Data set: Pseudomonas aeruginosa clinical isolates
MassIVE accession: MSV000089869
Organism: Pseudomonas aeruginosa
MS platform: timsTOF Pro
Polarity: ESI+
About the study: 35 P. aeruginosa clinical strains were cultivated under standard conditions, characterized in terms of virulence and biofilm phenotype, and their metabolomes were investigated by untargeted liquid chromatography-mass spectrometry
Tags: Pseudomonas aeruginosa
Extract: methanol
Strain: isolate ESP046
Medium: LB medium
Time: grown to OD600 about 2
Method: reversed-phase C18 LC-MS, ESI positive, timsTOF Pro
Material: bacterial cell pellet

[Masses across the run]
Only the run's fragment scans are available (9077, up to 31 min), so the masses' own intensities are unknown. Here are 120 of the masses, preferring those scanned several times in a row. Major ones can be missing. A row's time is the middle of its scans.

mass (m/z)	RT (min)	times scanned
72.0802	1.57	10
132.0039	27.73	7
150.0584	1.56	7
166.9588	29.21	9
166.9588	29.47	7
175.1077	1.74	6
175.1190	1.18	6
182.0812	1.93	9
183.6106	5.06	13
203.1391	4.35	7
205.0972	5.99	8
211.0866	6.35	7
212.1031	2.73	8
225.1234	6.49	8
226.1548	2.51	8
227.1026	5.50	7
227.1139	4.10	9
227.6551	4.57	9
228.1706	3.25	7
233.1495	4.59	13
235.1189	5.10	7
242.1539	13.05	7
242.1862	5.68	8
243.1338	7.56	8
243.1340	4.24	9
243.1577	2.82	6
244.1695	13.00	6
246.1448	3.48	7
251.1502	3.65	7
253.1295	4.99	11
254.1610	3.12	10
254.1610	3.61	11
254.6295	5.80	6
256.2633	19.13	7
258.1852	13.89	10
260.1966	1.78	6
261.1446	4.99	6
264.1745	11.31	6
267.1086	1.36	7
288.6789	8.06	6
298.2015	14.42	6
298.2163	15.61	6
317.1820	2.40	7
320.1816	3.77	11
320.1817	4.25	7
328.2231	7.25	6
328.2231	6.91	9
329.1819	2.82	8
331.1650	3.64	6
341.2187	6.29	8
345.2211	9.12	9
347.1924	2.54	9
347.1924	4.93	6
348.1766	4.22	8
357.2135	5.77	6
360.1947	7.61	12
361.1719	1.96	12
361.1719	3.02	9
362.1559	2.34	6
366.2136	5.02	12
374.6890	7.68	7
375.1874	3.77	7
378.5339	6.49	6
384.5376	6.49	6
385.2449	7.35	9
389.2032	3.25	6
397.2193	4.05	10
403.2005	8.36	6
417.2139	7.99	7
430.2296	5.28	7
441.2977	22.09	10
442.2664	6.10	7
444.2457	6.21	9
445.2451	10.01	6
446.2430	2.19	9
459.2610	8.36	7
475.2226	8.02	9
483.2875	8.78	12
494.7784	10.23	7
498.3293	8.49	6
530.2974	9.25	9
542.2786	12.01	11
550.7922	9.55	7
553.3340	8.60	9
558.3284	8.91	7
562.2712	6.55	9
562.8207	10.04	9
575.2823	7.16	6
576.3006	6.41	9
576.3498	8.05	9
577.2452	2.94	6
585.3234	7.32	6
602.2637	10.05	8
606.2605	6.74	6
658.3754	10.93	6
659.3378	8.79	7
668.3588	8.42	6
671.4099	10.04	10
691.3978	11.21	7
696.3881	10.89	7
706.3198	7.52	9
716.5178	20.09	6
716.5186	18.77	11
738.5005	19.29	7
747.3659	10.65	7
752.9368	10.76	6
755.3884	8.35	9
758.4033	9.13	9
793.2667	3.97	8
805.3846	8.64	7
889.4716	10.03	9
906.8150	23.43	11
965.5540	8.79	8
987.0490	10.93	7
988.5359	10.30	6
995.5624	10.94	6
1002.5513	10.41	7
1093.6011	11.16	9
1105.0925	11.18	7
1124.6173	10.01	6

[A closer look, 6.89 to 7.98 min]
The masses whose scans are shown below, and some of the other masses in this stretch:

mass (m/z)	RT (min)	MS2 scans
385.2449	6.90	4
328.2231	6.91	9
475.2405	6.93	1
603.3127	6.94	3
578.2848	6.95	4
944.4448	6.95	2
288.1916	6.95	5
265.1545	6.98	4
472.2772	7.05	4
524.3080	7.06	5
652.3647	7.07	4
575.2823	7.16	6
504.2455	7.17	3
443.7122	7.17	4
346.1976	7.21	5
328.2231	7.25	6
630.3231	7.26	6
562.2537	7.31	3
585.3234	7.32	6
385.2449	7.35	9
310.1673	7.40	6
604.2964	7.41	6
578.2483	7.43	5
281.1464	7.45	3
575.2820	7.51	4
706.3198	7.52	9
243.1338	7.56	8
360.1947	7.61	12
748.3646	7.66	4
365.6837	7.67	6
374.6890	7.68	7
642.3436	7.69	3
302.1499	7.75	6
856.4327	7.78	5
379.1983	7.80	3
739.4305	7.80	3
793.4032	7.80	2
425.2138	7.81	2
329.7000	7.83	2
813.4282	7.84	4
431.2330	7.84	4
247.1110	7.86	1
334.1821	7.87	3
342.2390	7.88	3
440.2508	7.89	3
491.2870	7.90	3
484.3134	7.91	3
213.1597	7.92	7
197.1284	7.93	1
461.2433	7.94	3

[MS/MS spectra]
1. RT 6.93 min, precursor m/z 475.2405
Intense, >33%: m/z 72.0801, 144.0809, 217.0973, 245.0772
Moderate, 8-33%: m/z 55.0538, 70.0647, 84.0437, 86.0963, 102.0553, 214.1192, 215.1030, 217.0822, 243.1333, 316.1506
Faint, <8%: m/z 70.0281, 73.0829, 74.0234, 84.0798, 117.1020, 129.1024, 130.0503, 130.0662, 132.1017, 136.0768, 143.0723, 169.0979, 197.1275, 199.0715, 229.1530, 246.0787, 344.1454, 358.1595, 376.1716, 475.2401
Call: Ion formula probably C20H35N4O9+. Confidence 0.51.
Peak formulas, by exact mass: 55.0538: C4H7+; 70.0281: C3H4NO+; 70.0647: C4H8N+; 72.0801: C4H10N+; 74.0234: C2H4NO2+; 84.0437: C4H6NO+; 86.0963: C5H12N+; 102.0553: C4H8NO2+; 117.1020: C5H13N2O+; 129.1024: C6H13N2O+; 130.0503: C5H8NO3+; 130.0662: C9H8N+; 132.1017: C6H14NO2+; 144.0809: C10H10N+; 199.0715: C8H11N2O4+; 214.1192: C9H16N3O3+; 215.1030: C9H15N2O4+; 217.0822: C8H13N2O5+; 217.0973: C12H13N2O2+; 243.1333: C11H19N2O4+; 245.0772: C9H13N2O6+; 316.1506: C13H22N3O6+ loss of C7H13NO3; 344.1454: C14H22N3O7+ loss of C6H13NO2; 376.1716: C15H26N3O8+ loss of C5H9NO; 475.2401: C20H35N4O9+ (precursor)

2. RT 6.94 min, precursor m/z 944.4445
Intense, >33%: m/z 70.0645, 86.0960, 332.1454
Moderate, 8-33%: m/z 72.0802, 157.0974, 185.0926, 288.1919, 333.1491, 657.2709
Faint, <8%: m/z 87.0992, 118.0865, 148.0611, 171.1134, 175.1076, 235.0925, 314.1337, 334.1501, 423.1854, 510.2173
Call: Small ions: 171.1134 C8H15N2O2+, 157.0974 C7H13N2O2+, 118.0865 C5H12NO2+, 86.0960 C5H12N+, 72.0802 C4H10N+. No confident formula. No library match.

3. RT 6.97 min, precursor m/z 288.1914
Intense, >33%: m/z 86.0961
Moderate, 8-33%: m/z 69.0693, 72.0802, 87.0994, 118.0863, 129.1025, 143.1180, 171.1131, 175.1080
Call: Tentatively Ile-Gly-Val, CCC(C)C(N)C(=O)NCC(=O)NC(C(=O)O)C(C)C or a related isomer (C13H25N3O4, [M+H]+). Confidence 0.57. Likely class: Polypeptides.
Peak formulas, by exact mass: 69.0693: C5H9+; 72.0802: C4H10N+; 86.0961: C5H12N+; 118.0863: C5H12NO2+ loss of C8H14N2O2; 129.1025: C6H13N2O+ loss of C7H13NO3; 143.1180: C7H15N2O+ loss of C6H11NO3; 171.1131: C8H15N2O2+ loss of C5H11NO2; 175.1080: C7H15N2O3+ loss of C6H11NO

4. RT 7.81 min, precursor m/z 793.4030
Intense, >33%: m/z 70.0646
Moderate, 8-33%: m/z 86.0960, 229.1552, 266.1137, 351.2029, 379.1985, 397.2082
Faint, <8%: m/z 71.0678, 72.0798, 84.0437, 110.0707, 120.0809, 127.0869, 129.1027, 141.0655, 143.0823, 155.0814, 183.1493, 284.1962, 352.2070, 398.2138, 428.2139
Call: Small ions: 110.0707 C5H8N3+, 86.0960 C5H12N+, 70.0646 C4H8N+. No confident formula. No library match.

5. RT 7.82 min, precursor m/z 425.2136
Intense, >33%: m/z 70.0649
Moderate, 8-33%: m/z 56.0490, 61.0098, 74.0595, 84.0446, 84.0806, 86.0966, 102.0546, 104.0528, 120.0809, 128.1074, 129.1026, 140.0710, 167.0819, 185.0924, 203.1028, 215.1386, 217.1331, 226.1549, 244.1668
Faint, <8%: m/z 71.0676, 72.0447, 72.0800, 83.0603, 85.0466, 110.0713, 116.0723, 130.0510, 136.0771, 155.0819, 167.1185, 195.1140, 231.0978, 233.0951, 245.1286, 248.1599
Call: Ion formula probably C18H29N6O6+. This spectrum alone may not be enough to confirm it. Confidence 0.56.
Possible structures for C18H28N6O6 [M+H]+ (probability): Ser-Arg-Tyr, NC(N)=NCCCC(NC(=O)C(N)CO)C(=O)NC(Cc1ccc(O)cc1)C(=O)O (22%); other (78%)
Peak formulas, by exact mass: 56.0490: C3H6N+; 70.0649: C4H8N+; 72.0800: C4H10N+; 74.0595: C3H8NO+; 84.0446: C4H6NO+; 84.0806: C5H10N+; 86.0966: C5H12N+; 102.0546: C4H8NO2+; 110.0713: C5H8N3+; 120.0809: C8H10N+; 128.1074: C7H14NO+; 129.1026: C6H13N2O+; 140.0710: C7H10NO2+; 155.0819: C7H11N2O2+; 167.0819: C8H11N2O2+; 185.0924: C8H13N2O3+; 203.1028: C8H15N2O4+; 215.1386: C10H19N2O3+; 217.1331: C13H17N2O+; 226.1549: C11H20N3O2+ loss of C7H9N3O4; 231.0978: C9H15N2O5+ loss of C9H14N4O; 245.1286: C14H17N2O2+ loss of C4H12N4O4; 248.1599: C10H22N3O4+ loss of C8H7N3O2

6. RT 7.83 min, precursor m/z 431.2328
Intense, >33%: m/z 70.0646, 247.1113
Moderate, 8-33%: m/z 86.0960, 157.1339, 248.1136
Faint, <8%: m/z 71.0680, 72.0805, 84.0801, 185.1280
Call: C19H35N4O5S+; most likely C19H34N4O5S as [M+H]+. No structure assigned. Confidence 0.98.
Possible structures for C19H34N4O5S [M+H]+ (probability): CCC(C)C(NC(=O)C(C)N)C(=O)N1CCCC1C(=O)NC(CCSC)C(=O)O (26%); CSCCC(NC(=O)C1CCCN1C(=O)C(CC(C)C)NC(=O)C(C)N)C(=O)O (16%); other (58%)
Peak formulas, by exact mass: 70.0646: C4H8N+; 72.0805: C4H10N+; 86.0960: C5H12N+; 157.1339: C8H17N2O+; 247.1113: C10H19N2O3S+ loss of C9H16N2O2

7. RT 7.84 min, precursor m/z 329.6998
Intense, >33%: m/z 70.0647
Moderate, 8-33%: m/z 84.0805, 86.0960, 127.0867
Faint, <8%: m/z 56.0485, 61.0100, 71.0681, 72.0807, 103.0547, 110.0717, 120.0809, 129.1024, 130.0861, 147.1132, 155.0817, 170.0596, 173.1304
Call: Small ions: 129.1024 C6H13N2O+, 127.0867 C6H11N2O+, 120.0809 C8H10N+, 86.0960 C5H12N+, 84.0805 C5H10N+, 72.0807 C4H10N+, 70.0647 C4H8N+. No confident formula. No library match.

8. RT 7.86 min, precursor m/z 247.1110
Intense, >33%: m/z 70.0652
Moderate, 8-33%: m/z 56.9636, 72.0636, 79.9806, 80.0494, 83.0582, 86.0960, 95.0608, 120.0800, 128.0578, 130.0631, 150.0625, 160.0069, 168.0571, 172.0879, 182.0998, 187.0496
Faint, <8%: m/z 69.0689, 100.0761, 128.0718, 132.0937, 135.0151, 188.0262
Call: C10H19N2O3S+; most likely C10H18N2O3S as [M+H]+. No structure assigned. This scan alone may not settle the call. Confidence 0.74.
Peak formulas, by exact mass: 70.0652: C4H8N+ loss of C6H11NO3S; 80.0494: C5H6N+ loss of C5H13NO3S; 86.0960: C5H12N+ loss of C5H7NO3S; 95.0608: C5H7N2+ loss of C5H12O3S; 100.0761: C5H10NO+ loss of C5H9NO2S; 120.0800: C8H10N+; 160.0069: C5H6NO3S+ loss of C5H13N

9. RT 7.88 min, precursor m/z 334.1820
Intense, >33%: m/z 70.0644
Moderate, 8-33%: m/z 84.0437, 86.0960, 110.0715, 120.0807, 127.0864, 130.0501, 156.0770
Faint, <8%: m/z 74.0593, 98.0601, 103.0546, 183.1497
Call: Small ions: 130.0501 C5H8NO3+, 120.0807 C8H10N+, 110.0715 C5H8N3+, 86.0960 C5H12N+. No confident formula. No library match.

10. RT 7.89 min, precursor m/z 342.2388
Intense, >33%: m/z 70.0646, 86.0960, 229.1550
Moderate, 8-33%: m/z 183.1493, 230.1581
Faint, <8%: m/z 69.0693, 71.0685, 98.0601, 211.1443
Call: diprotin A, C17H31N3O4, [M+H]+, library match (level 2). SMILES CCC(C)C(N)C(=O)N1CCCC1C(=O)NC(C(=O)O)C(C)CC No standard was run, so an isomer is possible. Belongs to Organic acids and derivatives / Carboxylic acids and derivatives.
Peak formulas, by exact mass: 69.0693: C5H9+; 70.0646: C4H8N+; 86.0960: C5H12N+; 98.0601: C5H8NO+; 183.1493: C10H19N2O+ loss of C7H13NO3; 211.1443: C11H19N2O2+ loss of C6H13NO2; 229.1550: C11H21N2O3+ loss of C6H11NO

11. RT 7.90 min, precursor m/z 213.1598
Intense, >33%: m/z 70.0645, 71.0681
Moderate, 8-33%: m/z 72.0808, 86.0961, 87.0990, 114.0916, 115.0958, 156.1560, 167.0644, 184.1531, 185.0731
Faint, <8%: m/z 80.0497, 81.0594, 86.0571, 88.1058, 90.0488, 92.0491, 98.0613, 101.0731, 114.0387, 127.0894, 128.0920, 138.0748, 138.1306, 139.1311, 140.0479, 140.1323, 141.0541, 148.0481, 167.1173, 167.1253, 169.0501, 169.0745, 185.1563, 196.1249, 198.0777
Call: C11H21N2O2+; most likely C11H20N2O2 as [M+H]+. No structure assigned. Confidence 0.91.
Peak formulas, by exact mass: 70.0645: C4H8N+ loss of C7H13NO2; 72.0808: C4H10N+ loss of C7H11NO2; 80.0497: C5H6N+ loss of C6H15NO2; 86.0961: C5H12N+ loss of C6H9NO2; 92.0491: C6H6N+; 114.0916: C6H12NO+ loss of C5H9NO; 167.1173: C9H15N2O+ loss of C2H6O

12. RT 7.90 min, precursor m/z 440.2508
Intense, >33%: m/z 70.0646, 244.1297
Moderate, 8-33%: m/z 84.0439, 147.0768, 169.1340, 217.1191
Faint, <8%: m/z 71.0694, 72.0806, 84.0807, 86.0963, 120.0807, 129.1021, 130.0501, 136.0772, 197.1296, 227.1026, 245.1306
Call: C20H34N5O6+; most likely C20H33N5O6 as [M+H]+. No structure assigned. Confidence 0.90. Likely class: Polypeptides.
Possible structures for C20H33N5O6 [M+H]+ (probability): CC(C)C(NC(=O)C1CCCN1)C(=O)N1CCCC1C(=O)NC(CCC(N)=O)C(=O)O (in silico) (16%); CC(C)C(N)C(=O)N1CCCC1C(=O)N1CCCC1C(=O)NC(CCC(N)=O)C(=O)O (in silico) (3%); other (81%)
Peak formulas, by exact mass: 70.0646: C4H8N+; 72.0806: C4H10N+; 84.0439: C4H6NO+; 84.0807: C5H10N+; 86.0963: C5H12N+; 120.0807: C8H10N+; 129.1021: C6H13N2O+; 130.0501: C5H8NO3+; 147.0768: C5H11N2O3+; 169.1340: C9H17N2O+; 197.1296: C10H17N2O2+; 217.1191: C9H17N2O4+; 244.1297: C10H18N3O4+ loss of C10H16N2O2

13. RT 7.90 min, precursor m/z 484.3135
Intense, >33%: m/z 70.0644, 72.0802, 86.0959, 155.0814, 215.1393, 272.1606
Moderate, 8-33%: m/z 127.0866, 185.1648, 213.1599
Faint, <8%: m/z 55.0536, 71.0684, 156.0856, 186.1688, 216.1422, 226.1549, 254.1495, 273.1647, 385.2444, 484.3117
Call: C23H42N5O6+; most likely C23H41N5O6 as [M+H]+. No structure assigned. Confidence 1.00. Likely class: Polypeptides.
Possible structures for C23H41N5O6 [M+H]+ (probability): CC(C)CC(NC(=O)C(N)C(C)C)C(=O)NCC(=O)N1CCCC1C(=O)NC(C(=O)O)C(C)C (47%); CCC(C)C(NC(=O)C(N)C(C)C)C(=O)NCC(=O)N1CCCC1C(=O)NC(C(=O)O)C(C)C (in silico) (4%); CCC(C)C(N)C(=O)NC(C(=O)NCC(=O)N1CCCC1C(=O)NC(C(=O)O)C(C)C)C(C)C (in silico) (4%); other (45%)
Peak formulas, by exact mass: 55.0536: C4H7+; 70.0644: C4H8N+; 72.0802: C4H10N+; 86.0959: C5H12N+; 127.0866: C6H11N2O+; 155.0814: C7H11N2O2+; 185.1648: C10H21N2O+; 213.1599: C11H21N2O2+; 215.1393: C10H19N2O3+; 226.1549: C11H20N3O2+; 272.1606: C12H22N3O4+; 484.3117: C23H42N5O6+ (precursor)

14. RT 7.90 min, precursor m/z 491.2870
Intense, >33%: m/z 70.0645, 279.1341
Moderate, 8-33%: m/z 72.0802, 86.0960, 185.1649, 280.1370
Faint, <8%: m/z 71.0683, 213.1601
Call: C25H39N4O6+; most likely C25H38N4O6 as [M+H]+. No structure assigned. Confidence 0.99.
Possible structures for C25H38N4O6 [M+H]+ (probability): CCC(C)C(N)C(=O)NC(C(=O)N1CCCC1C(=O)NC(Cc1ccc(O)cc1)C(=O)O)C(C)C (in silico) (8%); CCC(C)C(NC(=O)C(N)C(C)C)C(=O)N1CCCC1C(=O)NC(Cc1ccc(O)cc1)C(=O)O (in silico) (3%); other (89%)
Peak formulas, by exact mass: 70.0645: C4H8N+; 72.0802: C4H10N+; 86.0960: C5H12N+; 185.1649: C10H21N2O+; 213.1601: C11H21N2O2+; 279.1341: C14H19N2O4+

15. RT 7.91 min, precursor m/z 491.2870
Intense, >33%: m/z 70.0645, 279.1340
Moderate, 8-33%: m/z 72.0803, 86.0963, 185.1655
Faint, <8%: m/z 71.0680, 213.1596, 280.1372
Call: C25H39N4O6+; most likely C25H38N4O6 as [M+H]+. No structure assigned. Confidence 0.99.
Possible structures for C25H38N4O6 [M+H]+ (probability): CCC(C)C(N)C(=O)NC(C(=O)N1CCCC1C(=O)NC(Cc1ccc(O)cc1)C(=O)O)C(C)C (in silico) (8%); CCC(C)C(NC(=O)C(N)C(C)C)C(=O)N1CCCC1C(=O)NC(Cc1ccc(O)cc1)C(=O)O (in silico) (3%); other (89%)
Peak formulas, by exact mass: 70.0645: C4H8N+; 72.0803: C4H10N+; 86.0963: C5H12N+; 185.1655: C10H21N2O+; 213.1596: C11H21N2O2+; 279.1340: C14H19N2O4+

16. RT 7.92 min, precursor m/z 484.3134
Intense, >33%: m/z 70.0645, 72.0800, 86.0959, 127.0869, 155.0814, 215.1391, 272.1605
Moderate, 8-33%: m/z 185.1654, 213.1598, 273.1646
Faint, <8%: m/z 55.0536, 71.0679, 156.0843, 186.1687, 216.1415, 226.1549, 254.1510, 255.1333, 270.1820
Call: C23H42N5O6+; most likely C23H41N5O6 as [M+H]+. No structure assigned. Confidence 1.00. Likely class: Polypeptides.
Possible structures for C23H41N5O6 [M+H]+ (probability): CC(C)CC(NC(=O)C(N)C(C)C)C(=O)NCC(=O)N1CCCC1C(=O)NC(C(=O)O)C(C)C (47%); CCC(C)C(NC(=O)C(N)C(C)C)C(=O)NCC(=O)N1CCCC1C(=O)NC(C(=O)O)C(C)C (in silico) (4%); CCC(C)C(N)C(=O)NC(C(=O)NCC(=O)N1CCCC1C(=O)NC(C(=O)O)C(C)C)C(C)C (in silico) (4%); other (45%)
Peak formulas, by exact mass: 70.0645: C4H8N+; 72.0800: C4H10N+; 86.0959: C5H12N+; 127.0869: C6H11N2O+; 155.0814: C7H11N2O2+; 185.1654: C10H21N2O+; 213.1598: C11H21N2O2+; 215.1391: C10H19N2O3+; 226.1549: C11H20N3O2+; 254.1510: C12H20N3O3+; 270.1820: C13H24N3O3+; 272.1605: C12H22N3O4+

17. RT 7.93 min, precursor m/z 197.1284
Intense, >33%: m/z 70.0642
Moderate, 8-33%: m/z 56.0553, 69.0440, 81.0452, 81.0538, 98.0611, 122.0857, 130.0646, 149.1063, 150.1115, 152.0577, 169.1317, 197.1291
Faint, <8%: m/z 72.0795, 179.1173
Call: Ion formula probably C10H17N2O2+. Confidence 0.61.
Peak formulas, by exact mass: 69.0440: C3H5N2+ loss of C7H12O2; 70.0642: C4H8N+ loss of C6H9NO2; 81.0452: C4H5N2+ loss of C6H12O2; 98.0611: C5H8NO+ loss of C5H9NO; 130.0646: C9H8N+; 179.1173: C10H15N2O+ loss of H2O; 197.1291: C10H17N2O2+ (precursor)

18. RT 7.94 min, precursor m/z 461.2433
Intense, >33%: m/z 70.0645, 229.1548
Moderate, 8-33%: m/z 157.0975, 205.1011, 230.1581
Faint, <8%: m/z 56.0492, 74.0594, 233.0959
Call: Composition C20H37N4O6S+; not identified further. Confidence 1.00. Likely class: Carboxylic acids and derivatives.
Peak formulas, by exact mass: 56.0492: C3H6N+; 70.0645: C4H8N+; 74.0594: C3H8NO+; 157.0975: C7H13N2O2+; 229.1548: C11H21N2O3+

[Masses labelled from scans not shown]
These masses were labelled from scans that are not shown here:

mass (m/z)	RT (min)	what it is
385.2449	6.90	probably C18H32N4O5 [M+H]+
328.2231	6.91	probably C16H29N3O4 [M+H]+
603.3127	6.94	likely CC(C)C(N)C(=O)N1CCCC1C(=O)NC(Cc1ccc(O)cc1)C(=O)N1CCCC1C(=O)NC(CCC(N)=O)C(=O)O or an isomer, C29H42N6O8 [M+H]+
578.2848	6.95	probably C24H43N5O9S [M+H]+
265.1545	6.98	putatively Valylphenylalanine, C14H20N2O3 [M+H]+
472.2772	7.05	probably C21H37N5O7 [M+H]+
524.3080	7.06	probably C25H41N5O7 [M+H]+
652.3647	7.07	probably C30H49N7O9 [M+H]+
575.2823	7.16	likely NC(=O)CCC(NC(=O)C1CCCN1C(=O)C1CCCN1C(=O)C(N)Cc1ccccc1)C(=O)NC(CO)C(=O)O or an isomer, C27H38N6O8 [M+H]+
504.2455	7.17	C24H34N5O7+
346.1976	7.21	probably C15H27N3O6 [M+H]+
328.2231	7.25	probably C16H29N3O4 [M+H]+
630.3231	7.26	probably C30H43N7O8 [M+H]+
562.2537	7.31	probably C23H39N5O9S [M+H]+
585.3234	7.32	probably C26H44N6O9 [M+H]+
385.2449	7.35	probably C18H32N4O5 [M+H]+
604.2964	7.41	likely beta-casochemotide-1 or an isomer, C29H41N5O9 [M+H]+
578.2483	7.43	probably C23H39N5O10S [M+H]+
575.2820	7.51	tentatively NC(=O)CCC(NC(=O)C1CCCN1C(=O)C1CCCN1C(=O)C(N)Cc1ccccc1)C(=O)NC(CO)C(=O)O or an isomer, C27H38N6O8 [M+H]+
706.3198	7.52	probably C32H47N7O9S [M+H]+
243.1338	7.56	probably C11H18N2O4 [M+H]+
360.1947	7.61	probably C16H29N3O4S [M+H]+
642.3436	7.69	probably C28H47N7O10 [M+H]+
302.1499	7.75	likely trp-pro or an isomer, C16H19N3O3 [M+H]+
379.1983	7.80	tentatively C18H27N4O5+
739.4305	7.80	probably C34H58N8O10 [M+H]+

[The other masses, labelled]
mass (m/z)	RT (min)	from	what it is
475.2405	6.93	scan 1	tentatively C20H35N4O9+
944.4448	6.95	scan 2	unknown
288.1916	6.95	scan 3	tentatively Ile-Gly-Val or an isomer, C13H25N3O4 [M+H]+
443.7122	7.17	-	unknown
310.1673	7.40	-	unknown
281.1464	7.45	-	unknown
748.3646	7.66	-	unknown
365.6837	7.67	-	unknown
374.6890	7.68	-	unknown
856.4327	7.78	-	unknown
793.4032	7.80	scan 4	unknown
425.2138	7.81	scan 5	tentatively C18H29N6O6+
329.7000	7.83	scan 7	unknown
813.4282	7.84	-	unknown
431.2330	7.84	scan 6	probably C19H34N4O5S [M+H]+
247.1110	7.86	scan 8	probably C10H18N2O3S [M+H]+
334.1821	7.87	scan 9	unknown
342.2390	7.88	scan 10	putatively diprotin A or an isomer, C17H31N3O4 [M+H]+
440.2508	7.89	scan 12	probably C20H33N5O6 [M+H]+
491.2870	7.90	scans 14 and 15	probably C25H38N4O6 [M+H]+
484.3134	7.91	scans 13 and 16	probably C23H41N5O6 [M+H]+
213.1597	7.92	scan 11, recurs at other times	probably C11H20N2O2 [M+H]+ (perhaps background, or a peak's tail)
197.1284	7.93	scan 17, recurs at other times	tentatively C10H17N2O2+ (perhaps background, or a peak's tail)
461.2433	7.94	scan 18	C20H37N4O6S+